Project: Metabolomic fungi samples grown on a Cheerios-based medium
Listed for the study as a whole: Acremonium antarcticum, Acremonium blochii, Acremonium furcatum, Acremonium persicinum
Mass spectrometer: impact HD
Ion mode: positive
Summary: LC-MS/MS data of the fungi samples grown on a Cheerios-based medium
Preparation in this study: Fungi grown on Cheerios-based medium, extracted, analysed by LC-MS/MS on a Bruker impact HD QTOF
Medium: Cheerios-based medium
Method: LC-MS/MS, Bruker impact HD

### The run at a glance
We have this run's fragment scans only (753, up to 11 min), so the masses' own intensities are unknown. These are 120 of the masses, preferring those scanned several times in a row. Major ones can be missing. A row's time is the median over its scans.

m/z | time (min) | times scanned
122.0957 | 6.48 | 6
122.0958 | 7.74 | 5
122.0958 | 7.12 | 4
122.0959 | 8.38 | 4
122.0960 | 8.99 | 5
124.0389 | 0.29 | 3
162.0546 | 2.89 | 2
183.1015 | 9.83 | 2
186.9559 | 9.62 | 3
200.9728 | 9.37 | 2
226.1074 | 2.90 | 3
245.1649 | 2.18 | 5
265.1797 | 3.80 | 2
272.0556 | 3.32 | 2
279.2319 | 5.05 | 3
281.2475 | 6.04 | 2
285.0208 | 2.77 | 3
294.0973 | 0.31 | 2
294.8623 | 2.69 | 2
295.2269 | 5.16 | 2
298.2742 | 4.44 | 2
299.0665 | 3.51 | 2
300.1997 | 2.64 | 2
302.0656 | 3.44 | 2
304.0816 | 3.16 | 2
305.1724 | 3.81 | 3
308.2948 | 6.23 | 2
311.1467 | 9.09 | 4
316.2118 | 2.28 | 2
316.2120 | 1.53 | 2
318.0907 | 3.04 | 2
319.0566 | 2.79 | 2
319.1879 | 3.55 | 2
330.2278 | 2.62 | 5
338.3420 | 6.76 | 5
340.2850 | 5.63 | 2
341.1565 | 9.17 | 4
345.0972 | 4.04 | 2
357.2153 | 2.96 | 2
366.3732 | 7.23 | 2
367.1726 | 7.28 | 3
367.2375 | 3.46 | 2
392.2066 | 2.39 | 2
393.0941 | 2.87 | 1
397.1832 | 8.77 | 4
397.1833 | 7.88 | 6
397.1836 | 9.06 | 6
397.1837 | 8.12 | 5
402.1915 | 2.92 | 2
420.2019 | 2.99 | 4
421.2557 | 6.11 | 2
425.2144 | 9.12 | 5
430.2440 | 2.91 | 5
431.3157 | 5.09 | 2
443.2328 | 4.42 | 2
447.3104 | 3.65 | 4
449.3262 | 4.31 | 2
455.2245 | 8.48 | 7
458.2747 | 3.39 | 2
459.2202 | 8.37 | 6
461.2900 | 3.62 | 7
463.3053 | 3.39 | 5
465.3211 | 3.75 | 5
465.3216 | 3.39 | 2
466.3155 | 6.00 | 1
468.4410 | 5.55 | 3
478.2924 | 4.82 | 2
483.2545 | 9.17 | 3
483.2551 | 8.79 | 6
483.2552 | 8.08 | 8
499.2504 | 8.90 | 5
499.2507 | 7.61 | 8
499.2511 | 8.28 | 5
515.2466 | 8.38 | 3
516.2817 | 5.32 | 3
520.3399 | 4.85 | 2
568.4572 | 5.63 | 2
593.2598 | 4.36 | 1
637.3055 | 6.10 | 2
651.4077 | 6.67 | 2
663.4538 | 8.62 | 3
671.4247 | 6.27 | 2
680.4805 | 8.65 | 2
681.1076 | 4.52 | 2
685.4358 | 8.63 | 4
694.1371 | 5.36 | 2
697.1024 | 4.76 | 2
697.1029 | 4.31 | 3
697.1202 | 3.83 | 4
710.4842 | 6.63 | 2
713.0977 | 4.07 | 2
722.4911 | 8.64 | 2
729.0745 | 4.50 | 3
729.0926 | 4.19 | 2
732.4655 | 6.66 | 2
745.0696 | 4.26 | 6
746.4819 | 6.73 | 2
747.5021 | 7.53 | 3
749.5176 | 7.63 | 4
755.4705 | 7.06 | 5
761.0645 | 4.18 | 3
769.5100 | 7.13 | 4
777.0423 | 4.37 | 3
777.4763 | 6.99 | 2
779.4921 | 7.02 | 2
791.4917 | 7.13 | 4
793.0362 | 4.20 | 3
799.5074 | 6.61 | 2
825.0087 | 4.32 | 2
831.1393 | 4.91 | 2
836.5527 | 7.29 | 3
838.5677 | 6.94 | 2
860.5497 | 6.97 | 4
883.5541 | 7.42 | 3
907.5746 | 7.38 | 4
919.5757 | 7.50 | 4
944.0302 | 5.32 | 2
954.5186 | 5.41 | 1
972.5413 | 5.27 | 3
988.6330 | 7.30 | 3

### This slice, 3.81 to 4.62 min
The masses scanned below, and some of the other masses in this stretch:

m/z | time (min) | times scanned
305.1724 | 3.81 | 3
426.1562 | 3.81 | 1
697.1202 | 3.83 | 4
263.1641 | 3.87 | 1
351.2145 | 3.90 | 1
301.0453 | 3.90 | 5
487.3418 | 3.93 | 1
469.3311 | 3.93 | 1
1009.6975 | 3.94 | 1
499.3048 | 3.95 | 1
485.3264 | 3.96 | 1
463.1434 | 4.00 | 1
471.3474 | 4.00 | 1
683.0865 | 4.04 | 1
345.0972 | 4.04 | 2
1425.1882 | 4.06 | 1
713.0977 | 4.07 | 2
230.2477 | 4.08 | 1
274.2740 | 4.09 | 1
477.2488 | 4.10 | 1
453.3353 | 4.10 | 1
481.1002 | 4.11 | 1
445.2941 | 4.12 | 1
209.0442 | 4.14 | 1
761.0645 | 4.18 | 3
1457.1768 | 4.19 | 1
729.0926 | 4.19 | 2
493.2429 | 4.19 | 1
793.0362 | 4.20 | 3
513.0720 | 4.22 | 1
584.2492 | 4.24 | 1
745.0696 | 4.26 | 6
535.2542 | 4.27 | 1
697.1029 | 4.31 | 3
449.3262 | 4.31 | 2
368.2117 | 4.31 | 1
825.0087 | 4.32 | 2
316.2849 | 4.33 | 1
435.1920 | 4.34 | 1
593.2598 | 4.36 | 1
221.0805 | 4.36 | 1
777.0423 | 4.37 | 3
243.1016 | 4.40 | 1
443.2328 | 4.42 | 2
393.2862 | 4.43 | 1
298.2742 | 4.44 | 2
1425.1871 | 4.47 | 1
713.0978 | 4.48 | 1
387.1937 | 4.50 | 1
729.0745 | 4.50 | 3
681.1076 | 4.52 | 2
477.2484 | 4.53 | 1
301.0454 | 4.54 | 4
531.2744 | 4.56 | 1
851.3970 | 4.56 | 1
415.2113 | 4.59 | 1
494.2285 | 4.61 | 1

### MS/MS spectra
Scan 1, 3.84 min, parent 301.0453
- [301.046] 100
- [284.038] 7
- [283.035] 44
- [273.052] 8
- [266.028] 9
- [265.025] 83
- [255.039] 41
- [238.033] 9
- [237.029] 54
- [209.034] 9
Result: Likely formula C14H8N2O6 ([M+H]+, ion C14H9N2O6+).
Peak formulas, by exact mass:
  301.046: precursor
  255.039: C13H7N2O4+ loss of CH2O2

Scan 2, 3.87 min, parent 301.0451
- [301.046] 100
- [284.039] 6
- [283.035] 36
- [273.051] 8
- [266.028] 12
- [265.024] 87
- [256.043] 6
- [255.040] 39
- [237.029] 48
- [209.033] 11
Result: Likely formula C14H8N2O6 ([M+H]+, ion C14H9N2O6+).
Peak formulas, by exact mass:
  301.046: precursor
  273.051: C13H9N2O5+ loss of CO
  255.040: C13H7N2O4+ loss of CH2O2

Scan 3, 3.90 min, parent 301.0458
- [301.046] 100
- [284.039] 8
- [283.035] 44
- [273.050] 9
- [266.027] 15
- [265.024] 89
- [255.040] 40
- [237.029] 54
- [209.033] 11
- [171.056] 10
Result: Likely formula C14H8N2O6 ([M+H]+, ion C14H9N2O6+).
Peak formulas, by exact mass:
  301.046: precursor
  273.050: C13H9N2O5+ loss of CO
  255.040: C13H7N2O4+ loss of CH2O2

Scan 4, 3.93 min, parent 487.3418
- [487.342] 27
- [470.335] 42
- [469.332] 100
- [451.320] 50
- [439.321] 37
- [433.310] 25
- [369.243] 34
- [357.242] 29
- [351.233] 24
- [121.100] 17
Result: Likely formula C30H46O5 ([M+H]+, ion C30H47O5+).
Peak formulas, by exact mass:
  487.342: precursor
  451.320: C30H43O3+ loss of 2 H2O
  439.321: C29H43O3+ loss of CH4O2
  433.310: C30H41O2+ loss of 3 H2O
  369.243: C24H33O3+
  357.242: C23H33O3+
  121.100: C9H13+

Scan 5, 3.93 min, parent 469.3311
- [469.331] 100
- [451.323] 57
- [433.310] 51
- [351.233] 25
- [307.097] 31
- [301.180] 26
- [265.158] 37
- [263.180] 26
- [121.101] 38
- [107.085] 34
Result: Appears at about the same time as scan 4, and the two masses fit one molecule, C30H46O5, as [M+H]+ there and [M+H-H2O]+ here. The ion is then C30H45O4+.

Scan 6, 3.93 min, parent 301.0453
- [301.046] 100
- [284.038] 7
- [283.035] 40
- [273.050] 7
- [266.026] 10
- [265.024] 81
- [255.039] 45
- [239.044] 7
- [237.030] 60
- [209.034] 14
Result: Likely formula C14H8N2O6 ([M+H]+, ion C14H9N2O6+).
Peak formulas, by exact mass:
  301.046: precursor
  273.050: C13H9N2O5+ loss of CO
  255.039: C13H7N2O4+ loss of CH2O2
  239.044: C13H7N2O3+ loss of CH2O3

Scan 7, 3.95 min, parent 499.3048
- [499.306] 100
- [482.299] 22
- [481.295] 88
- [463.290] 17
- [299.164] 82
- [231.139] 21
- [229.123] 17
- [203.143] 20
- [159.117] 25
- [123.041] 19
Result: The ion is C30H43O6+.
Peak formulas, by exact mass:
  499.306: precursor
  481.295: C30H41O5+ loss of H2O
  299.164: C19H23O3+
  203.143: C14H19O+
  159.117: C12H15+

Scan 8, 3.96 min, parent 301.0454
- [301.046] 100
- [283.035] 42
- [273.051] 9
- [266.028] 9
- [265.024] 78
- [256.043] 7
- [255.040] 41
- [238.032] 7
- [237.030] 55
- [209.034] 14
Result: Likely formula C14H8N2O6 ([M+H]+, ion C14H9N2O6+).
Peak formulas, by exact mass:
  301.046: precursor
  273.051: C13H9N2O5+ loss of CO
  255.040: C13H7N2O4+ loss of CH2O2

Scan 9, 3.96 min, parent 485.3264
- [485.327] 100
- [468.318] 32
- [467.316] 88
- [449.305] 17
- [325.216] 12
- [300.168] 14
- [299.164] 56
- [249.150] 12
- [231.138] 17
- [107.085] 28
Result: The ion is C30H45O5+.
Peak formulas, by exact mass:
  485.327: precursor
  449.305: C30H41O3+ loss of 2 H2O
  325.216: C22H29O2+
  299.164: C19H23O3+
  231.138: C15H19O2+
  107.085: C8H11+
Structure candidates for C30H44O5 [M+H]+, most likely first:
  Ganoleuconin H, CC(CCC=C(CO)CO)C1CCC2(C)C3=C(C(=O)CC12C)C1(C)CCC(=O)C(C)(C)C1CC3=O: 6%
  CC(C)=CC1CC(C)(O)C2C(CC3(C)C4CC=C5C(CC(O)C(=O)C5(C)C)C4(C)C(=O)CC23C)O1: 3%
  CC(C)=CC1CC(C2C(O)CC3(C)C4=CC(=O)C5C(C)(C)C(O)CCC5(C)C4CCC23C)C(=O)O1: 3%
  none of these: 88%

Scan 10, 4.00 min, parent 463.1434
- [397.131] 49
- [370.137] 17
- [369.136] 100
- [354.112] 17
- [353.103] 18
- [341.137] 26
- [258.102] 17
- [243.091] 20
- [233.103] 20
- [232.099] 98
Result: Tentative formulas, best first: C24H23N4O4S+, score 0.30. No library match.

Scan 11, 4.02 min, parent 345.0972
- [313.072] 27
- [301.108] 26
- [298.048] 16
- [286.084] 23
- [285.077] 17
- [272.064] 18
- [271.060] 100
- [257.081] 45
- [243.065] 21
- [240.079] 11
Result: Putatively Trypacidin (C18H16O7, [M+H]+): COC(=O)C1=CC(=O)C=C(OC)C12Oc1cc(C)cc(OC)c1C2=O. Class: Benzofurans.
Peak formulas, by exact mass:
  298.048: C16H10O6+•
  286.084: C16H14O5+•
  271.060: C15H11O5+ loss of C3H6O2
  257.081: C15H13O4+ loss of C3H4O3
  243.065: C14H11O4+
  240.079: C15H12O3+•

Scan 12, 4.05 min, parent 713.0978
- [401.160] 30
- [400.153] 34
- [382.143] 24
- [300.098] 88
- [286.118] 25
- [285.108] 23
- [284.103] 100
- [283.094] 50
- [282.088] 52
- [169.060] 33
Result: By mass alone: 169.060 C7H9N2O3+. Tentative formulas, best first: C20H27N8O17P2+, score 0.26. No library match.

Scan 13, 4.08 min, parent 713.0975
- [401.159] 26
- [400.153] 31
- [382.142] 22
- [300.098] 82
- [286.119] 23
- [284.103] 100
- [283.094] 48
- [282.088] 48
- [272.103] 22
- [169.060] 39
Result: By mass alone: 169.060 C7H9N2O3+. Tentative formulas, best first: C20H27N8O17P2+, score 0.30. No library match.

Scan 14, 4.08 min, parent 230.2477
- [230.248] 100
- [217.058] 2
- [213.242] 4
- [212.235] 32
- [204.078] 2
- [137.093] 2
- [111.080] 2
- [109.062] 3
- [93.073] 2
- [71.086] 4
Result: Tentative composition C14H32NO+.

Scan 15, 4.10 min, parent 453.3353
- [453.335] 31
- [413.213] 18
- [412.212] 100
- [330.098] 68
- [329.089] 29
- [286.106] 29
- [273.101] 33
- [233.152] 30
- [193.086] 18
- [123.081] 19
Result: Formula: undetermined. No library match.

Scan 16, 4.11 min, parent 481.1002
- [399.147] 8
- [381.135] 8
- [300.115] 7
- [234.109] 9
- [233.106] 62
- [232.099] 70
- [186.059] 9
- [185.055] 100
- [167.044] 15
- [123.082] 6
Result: [M+H]+ of C23H20N4O4S2; a weak lead is CN1C(=O)C23SSC1(CO)C(=O)N2C1Nc2ccccc2C1(c1c[nH]c2ccccc12)C3O or something close to it.

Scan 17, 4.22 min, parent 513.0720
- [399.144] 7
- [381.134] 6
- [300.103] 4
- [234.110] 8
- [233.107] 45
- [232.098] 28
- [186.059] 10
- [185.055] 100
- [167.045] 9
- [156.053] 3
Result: Likely formula C23H20N4O4S3 ([M+H]+, ion C23H21N4O4S3+). Likely class: Indoles and derivatives.
Peak formulas, by exact mass:
  185.055: C7H9N2O4+
  167.045: C7H7N2O3+
Structure candidates for C23H20N4O4S3 [M+H]+, most likely first:
  CN1C(=O)C23SSSC1(CO)C(=O)N2C1Nc2ccccc2C1(c1c[nH]c2ccccc12)C3O: 39%
  none of these: 61%

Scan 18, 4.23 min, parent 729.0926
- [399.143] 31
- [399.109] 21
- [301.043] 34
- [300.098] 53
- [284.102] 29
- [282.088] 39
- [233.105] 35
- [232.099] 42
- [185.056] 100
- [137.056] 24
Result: Formula: undetermined. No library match.

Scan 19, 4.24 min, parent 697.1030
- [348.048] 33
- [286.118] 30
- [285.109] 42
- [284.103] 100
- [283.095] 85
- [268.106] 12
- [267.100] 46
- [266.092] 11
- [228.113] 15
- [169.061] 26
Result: Formula C30H28N6O6S4, ion [M+H]+. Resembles Chaetocin (CN1C(=O)C23CC4(C56CC78SSC(CO)(C(=O)N7C5Nc5ccccc56)N(C)C8=O)c5ccccc5NC4N2C(=O)C1(CO)SS3) but not peak for peak; possibly an isomer. Class: Organoheterocyclic compounds / Indoles and derivatives.

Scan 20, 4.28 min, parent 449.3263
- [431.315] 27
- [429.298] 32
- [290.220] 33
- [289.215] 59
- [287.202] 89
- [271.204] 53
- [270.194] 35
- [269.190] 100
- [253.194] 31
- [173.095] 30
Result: Tentative composition C27H45O5+.

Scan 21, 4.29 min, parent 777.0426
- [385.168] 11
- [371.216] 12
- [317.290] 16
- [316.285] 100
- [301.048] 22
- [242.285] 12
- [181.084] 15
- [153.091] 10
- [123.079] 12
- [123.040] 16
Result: By mass alone: 153.091 C9H13O2+. Formula: undetermined. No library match.

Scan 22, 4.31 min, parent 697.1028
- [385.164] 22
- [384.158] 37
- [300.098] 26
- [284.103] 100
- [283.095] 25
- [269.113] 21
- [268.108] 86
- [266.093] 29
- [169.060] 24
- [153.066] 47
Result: By mass alone: 169.060 C7H9N2O3+, 153.066 C7H9N2O2+. Tentative formulas, best first: C20H27N8O16P2+, score 0.24. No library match.

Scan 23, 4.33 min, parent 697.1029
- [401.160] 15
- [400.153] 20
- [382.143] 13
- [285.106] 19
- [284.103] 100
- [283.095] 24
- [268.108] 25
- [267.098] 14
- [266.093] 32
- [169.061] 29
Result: By mass alone: 169.061 C7H9N2O3+. Tentative formulas, best first: C20H27N8O16P2+, score 0.23. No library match.

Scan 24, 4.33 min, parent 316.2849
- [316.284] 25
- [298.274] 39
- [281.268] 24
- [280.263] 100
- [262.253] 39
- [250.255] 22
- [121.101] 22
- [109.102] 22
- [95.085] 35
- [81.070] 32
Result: The ion is C18H38NO3+.
Peak formulas, by exact mass:
  316.284: precursor
  298.274: C18H36NO2+ loss of H2O
  280.263: C18H34NO+ loss of 2 H2O
  262.253: C18H32N+ loss of 3 H2O
  121.101: C9H13+
  95.085: C7H11+
  81.070: C6H9+

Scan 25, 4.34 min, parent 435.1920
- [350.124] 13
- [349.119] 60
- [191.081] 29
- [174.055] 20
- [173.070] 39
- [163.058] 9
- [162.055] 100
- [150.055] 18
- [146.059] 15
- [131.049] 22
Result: The ion is C25H27N2O5+. Likely class: Carboxylic acids and derivatives.
Peak formulas, by exact mass:
  191.081: C10H11N2O2+
  174.055: C10H8NO2+
  173.070: C10H9N2O+
  162.055: C9H8NO2+
  150.055: C8H8NO2+
  131.049: C9H7O+

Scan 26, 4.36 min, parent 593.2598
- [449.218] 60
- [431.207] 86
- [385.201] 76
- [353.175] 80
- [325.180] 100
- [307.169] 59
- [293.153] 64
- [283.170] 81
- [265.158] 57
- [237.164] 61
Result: Likely formula C30H40O12 ([M+H]+, ion C30H41O12+).
Peak formulas, by exact mass:
  385.201: C23H29O5+
  353.175: C22H25O4+
  325.180: C21H25O3+
  307.169: C21H23O2+
  293.153: C20H21O2+
  283.170: C19H23O2+
  265.158: C19H21O+
  237.164: C18H21+
Structure candidates for C30H40O12 [M+H]+, most likely first:
  Esulatin B, C=C1C(OC(C)=O)CC(=O)C(C)(C)C=CC(C)C(=O)C2(OC(C)=O)CC(C)(OC(C)=O)C(OC(C)=O)C2C1OC(C)=O: 11%
  none of these: 89%

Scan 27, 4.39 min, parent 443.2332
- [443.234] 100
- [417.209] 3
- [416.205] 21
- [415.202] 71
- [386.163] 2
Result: Tentative composition C28H31N2O3+. Likely class: Benzopyrans.
Peak formulas, by exact mass:
  443.234: precursor
  415.202: C26H27N2O3+ loss of C2H4

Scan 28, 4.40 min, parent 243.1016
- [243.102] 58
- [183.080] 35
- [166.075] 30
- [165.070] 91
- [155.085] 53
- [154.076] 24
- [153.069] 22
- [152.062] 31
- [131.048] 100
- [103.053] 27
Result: Likely formula C15H14O3 ([M+H]+, ion C15H15O3+). Likely class: Kavalactones.
Peak formulas, by exact mass:
  243.102: precursor
  183.080: C13H11O+ loss of C2H4O2
  165.070: C13H9+ loss of C2H6O3
  155.085: C12H11+ loss of C3H4O3
  153.069: C12H9+ loss of C3H6O3
  152.062: C12H8+•
  131.048: C9H7O+
  103.053: C8H7+
Structure candidates for C15H14O3 [M+H]+, most likely first:
  Penstyrylpyrone, COc1cc(C=Cc2ccccc2)oc(=O)c1C: 48%
  5-methoxy-7-[(E)-2-phenylethenyl]-3H-oxepin-2-one, COC1=CCC(=O)OC(C=Cc2ccccc2)=C1: 5%
  none of these: 47%

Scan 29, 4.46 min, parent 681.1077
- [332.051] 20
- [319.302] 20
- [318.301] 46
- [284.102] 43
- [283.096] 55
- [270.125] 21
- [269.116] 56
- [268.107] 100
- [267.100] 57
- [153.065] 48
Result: By mass alone: 153.065 C7H9N2O2+. Formula: undetermined. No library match.

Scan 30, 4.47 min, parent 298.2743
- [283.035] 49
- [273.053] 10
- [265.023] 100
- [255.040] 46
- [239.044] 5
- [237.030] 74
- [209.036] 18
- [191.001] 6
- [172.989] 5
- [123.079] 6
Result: Tentative composition C18H36NO2+. Some main peaks are unassigned, so the spectrum may be mixed.

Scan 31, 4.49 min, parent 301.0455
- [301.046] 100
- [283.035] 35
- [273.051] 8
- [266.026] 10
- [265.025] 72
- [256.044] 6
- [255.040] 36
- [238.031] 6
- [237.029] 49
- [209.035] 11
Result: Likely formula C14H8N2O6 ([M+H]+, ion C14H9N2O6+).
Peak formulas, by exact mass:
  301.046: precursor
  273.051: C13H9N2O5+ loss of CO
  255.040: C13H7N2O4+ loss of CH2O2

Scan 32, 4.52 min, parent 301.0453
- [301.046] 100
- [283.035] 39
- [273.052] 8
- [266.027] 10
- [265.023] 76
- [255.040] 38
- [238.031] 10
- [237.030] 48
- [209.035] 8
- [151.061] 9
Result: Likely formula C14H8N2O6 ([M+H]+, ion C14H9N2O6+).
Peak formulas, by exact mass:
  301.046: precursor
  255.040: C13H7N2O4+ loss of CH2O2

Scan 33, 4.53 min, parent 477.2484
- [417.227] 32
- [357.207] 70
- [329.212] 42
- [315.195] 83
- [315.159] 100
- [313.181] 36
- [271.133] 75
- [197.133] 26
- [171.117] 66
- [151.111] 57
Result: Tentative composition C26H37O8+.
Peak formulas, by exact mass:
  417.227: C24H33O6+ loss of C2H4O2
  315.195: C20H27O3+
  315.159: C19H23O4+
  271.133: C17H19O3+
  197.133: C15H17+
  171.117: C13H15+
  151.111: C10H15O+

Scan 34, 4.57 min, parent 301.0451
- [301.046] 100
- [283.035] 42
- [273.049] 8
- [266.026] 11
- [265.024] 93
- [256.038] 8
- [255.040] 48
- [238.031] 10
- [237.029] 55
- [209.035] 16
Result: Likely formula C14H8N2O6 ([M+H]+, ion C14H9N2O6+).
Peak formulas, by exact mass:
  301.046: precursor
  273.049: C13H9N2O5+ loss of CO
  255.040: C13H7N2O4+ loss of CH2O2

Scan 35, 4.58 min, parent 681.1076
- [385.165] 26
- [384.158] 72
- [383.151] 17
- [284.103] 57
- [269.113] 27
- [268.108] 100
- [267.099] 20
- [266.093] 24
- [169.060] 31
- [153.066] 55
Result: By mass alone: 169.060 C7H9N2O3+, 153.066 C7H9N2O2+. Formula: undetermined. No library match.

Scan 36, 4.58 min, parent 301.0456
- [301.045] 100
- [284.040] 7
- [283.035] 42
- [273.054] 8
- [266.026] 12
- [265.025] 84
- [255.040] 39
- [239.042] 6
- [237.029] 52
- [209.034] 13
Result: Likely formula C14H8N2O6 ([M+H]+, ion C14H9N2O6+).
Peak formulas, by exact mass:
  301.045: precursor
  255.040: C13H7N2O4+ loss of CH2O2

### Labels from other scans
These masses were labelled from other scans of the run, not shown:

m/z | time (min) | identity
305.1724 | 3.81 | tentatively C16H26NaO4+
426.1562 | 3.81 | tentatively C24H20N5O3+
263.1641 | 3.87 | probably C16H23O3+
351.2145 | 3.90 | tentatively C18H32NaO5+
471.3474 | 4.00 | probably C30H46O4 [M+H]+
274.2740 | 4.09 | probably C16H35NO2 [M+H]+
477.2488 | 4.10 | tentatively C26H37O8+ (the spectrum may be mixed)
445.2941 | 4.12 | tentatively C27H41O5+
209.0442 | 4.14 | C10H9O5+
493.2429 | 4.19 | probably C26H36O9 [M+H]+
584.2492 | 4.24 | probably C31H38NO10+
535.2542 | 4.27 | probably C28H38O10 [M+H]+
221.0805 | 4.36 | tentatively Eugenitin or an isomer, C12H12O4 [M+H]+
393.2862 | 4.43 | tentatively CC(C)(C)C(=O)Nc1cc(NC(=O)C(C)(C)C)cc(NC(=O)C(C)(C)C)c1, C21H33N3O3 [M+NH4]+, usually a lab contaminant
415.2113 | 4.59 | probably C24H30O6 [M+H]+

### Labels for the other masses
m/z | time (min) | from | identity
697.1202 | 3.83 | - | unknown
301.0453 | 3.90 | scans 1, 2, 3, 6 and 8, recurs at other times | probably C14H8N2O6 [M+H]+ (perhaps background, or a peak's tail)
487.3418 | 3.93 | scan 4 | probably C30H46O5 [M+H]+
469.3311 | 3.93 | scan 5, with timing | probably [M+H-H2O]+ of the molecule that gives 487.3418 (C30H46O5)
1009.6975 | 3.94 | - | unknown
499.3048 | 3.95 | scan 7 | C30H43O6+
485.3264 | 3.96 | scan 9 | C30H45O5+
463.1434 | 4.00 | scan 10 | unknown
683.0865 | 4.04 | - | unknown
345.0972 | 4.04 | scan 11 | putatively Trypacidin, C18H16O7 [M+H]+
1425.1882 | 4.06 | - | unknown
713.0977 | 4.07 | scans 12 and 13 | unknown
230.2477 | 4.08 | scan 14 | tentatively C14H32NO+
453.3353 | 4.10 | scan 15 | unknown
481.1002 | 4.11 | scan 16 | tentatively CN1C(=O)C23SSC1(CO)C(=O)N2C1Nc2ccccc2C1(c1c[nH]c2ccccc12)C3O or an isomer, C23H20N4O4S2 [M+H]+
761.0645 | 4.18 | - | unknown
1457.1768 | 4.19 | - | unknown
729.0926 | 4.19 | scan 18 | unknown
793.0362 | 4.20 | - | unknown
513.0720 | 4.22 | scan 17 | probably C23H20N4O4S3 [M+H]+
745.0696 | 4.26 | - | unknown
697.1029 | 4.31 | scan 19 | tentatively Chaetocin or an isomer, C30H28N6O6S4 [M+H]+
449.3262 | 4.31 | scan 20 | tentatively C27H45O5+
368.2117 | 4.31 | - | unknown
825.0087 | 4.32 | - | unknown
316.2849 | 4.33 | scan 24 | C18H38NO3+
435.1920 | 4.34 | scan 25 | C25H27N2O5+
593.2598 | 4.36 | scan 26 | probably C30H40O12 [M+H]+
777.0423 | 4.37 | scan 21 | unknown
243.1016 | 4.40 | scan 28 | probably C15H14O3 [M+H]+
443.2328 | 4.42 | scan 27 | tentatively C28H31N2O3+
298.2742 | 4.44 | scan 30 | tentatively C18H36NO2+ (the spectrum may be mixed)
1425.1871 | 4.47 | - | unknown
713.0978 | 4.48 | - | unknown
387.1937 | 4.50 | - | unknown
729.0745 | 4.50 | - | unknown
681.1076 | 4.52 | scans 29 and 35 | unknown
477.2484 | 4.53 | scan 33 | tentatively C26H37O8+
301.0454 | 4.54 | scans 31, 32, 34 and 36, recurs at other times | probably C14H8N2O6 [M+H]+ (perhaps background, or a peak's tail)
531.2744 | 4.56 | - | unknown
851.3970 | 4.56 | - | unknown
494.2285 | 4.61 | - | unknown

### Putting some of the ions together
- At 3.93 min, 2 masses probably come from one molecule, C30H46O5: 487.3418 [M+H]+ and 469.3311 [M+H-H2O]+.